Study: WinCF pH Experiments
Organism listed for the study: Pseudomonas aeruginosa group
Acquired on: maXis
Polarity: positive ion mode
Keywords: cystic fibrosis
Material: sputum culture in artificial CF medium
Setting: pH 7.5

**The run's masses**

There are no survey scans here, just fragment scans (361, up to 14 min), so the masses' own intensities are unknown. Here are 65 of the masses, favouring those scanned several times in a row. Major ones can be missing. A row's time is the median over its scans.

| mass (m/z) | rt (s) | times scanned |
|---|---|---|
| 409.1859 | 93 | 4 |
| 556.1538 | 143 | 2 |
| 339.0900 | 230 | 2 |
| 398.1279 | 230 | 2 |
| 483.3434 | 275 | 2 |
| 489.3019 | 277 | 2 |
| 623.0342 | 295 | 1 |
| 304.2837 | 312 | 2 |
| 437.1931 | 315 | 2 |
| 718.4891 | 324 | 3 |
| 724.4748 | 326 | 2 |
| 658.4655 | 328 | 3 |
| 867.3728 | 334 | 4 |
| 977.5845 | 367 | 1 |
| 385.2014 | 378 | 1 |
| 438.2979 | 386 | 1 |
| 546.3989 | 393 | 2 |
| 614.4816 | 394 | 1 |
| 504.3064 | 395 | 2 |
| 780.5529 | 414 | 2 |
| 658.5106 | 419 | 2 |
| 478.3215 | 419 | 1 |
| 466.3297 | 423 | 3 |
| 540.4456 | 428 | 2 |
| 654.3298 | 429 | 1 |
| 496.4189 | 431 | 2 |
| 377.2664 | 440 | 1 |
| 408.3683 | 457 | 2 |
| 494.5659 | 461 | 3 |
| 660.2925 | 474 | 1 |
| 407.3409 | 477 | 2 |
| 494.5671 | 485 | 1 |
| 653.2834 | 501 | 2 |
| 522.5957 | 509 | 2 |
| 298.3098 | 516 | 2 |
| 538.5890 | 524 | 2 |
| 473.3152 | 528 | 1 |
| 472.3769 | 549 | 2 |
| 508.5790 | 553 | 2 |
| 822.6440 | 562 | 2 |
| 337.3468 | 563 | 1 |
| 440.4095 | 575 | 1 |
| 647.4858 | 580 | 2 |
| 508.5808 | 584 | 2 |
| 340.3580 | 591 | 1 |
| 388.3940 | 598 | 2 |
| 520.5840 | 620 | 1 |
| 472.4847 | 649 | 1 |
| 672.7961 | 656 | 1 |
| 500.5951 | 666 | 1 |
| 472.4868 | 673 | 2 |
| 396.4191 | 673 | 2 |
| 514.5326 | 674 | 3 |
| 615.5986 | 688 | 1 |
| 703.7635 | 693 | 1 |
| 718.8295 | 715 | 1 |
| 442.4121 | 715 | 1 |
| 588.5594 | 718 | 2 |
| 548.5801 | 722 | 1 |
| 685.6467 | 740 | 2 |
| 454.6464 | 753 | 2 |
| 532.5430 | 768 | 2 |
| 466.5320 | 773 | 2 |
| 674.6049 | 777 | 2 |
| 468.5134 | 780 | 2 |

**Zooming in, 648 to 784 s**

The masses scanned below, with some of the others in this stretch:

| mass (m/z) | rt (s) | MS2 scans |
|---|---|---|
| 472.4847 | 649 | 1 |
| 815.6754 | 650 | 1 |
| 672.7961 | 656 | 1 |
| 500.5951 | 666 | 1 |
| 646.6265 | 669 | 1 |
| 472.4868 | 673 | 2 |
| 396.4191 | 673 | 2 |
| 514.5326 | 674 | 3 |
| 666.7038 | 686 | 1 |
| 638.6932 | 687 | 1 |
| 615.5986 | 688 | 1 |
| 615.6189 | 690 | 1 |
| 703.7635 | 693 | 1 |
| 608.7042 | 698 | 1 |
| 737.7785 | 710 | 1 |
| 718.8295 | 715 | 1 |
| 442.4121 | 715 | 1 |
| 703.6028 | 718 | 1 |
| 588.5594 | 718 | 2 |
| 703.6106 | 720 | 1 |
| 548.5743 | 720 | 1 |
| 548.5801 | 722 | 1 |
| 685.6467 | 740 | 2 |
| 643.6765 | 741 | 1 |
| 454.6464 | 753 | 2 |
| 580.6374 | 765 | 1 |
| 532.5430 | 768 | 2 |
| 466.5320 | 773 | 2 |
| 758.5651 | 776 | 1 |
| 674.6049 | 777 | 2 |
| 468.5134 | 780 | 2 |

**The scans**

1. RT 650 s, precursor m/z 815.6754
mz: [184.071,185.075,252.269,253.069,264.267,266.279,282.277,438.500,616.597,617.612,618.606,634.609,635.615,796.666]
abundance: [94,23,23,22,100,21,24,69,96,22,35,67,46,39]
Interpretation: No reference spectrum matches. No formula scored well. Neutral losses: C6H12O6 to 635.615.

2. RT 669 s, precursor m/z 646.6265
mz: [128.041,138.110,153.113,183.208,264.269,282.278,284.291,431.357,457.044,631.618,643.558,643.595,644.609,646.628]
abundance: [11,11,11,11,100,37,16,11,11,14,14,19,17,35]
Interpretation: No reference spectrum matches. No formula scored well.

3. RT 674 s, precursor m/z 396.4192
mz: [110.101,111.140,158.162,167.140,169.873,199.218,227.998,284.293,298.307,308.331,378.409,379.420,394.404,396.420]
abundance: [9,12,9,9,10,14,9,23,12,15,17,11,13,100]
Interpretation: Best ion formula, uncertain: C26H54NO+.

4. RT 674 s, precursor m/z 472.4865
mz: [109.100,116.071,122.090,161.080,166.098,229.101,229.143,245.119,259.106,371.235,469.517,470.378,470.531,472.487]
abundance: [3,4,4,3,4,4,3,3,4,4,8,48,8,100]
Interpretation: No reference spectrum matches. No formula scored well. Small ions: 116.071 C5H10NO2+.

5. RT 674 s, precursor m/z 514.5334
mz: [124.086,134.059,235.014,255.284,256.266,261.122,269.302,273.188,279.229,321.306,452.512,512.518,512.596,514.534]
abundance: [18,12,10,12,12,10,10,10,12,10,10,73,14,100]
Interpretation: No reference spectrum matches. No formula scored well.

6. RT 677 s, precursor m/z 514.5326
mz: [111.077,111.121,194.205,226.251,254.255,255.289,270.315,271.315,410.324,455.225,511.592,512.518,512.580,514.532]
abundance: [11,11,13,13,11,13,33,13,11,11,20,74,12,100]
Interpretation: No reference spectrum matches. Tentative formulas, best first: C36H68N+ 0.12.

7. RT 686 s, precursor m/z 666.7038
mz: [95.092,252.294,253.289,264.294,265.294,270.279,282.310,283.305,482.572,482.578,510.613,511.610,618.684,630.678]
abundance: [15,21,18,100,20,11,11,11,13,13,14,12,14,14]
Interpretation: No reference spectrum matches. No formula scored well.

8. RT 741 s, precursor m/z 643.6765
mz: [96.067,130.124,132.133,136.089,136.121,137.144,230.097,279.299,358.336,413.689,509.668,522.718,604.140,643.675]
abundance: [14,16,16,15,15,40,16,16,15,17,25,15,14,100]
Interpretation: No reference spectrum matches. No formula scored well.

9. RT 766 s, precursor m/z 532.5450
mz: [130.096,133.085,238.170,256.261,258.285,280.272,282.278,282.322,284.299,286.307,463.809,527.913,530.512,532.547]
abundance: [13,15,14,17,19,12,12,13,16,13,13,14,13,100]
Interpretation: Best ion formula, uncertain: C36H70NO+. A better scan would help confirm this.

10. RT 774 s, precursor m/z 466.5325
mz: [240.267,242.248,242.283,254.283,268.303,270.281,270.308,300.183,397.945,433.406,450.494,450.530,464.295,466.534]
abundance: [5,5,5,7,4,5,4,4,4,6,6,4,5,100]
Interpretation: Best ion formula, uncertain: C32H68N+. A better scan would help confirm this.

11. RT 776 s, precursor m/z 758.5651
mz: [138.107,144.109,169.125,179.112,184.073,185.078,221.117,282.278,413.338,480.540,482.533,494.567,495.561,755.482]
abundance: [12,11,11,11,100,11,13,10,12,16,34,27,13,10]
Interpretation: phosphatidylcholine; PC 34:2; C42H80NO8P; [M+H]+.
Fragment ions: 494.567 = C34H72N+; 282.278 = C18H36NO+; 221.117 = C13H17O3+; 184.073 = C5H15NO4P+

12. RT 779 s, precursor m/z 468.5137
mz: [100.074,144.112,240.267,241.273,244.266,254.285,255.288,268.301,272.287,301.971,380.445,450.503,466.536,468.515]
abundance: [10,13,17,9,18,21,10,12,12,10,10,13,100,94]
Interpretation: Best ion formula, uncertain: C31H66NO+.

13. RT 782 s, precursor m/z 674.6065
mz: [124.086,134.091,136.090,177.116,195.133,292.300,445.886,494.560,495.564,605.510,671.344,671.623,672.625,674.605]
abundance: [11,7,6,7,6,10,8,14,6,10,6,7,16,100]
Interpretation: Best ion formula, uncertain: C41H81NNaO4+. This ion alone may not settle the call.

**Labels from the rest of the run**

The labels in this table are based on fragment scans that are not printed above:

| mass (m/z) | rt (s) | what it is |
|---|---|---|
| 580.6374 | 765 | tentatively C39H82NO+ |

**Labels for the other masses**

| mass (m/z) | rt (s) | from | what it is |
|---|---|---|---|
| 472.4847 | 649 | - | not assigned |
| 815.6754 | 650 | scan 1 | not assigned |
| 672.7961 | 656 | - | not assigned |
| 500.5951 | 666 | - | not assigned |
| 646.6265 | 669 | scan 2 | not assigned |
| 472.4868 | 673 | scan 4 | not assigned |
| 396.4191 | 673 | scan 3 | tentatively C26H54NO+ |
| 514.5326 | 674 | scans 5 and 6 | not assigned |
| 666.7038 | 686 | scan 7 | not assigned |
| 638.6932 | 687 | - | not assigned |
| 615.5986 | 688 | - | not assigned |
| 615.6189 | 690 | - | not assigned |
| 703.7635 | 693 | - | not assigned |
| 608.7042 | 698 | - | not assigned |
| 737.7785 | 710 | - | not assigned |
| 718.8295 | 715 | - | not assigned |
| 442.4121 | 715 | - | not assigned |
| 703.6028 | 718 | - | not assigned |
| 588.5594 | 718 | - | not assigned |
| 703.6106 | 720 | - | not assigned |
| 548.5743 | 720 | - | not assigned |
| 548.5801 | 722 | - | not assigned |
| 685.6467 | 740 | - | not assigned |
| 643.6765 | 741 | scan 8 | not assigned |
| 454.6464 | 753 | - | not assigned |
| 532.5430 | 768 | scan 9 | tentatively C36H70NO+ |
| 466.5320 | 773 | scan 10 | tentatively C32H68N+ |
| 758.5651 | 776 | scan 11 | PC 34:2, C42H80NO8P [M+H]+ |
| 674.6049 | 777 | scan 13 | tentatively C41H81NNaO4+ |
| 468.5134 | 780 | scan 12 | tentatively C31H66NO+ |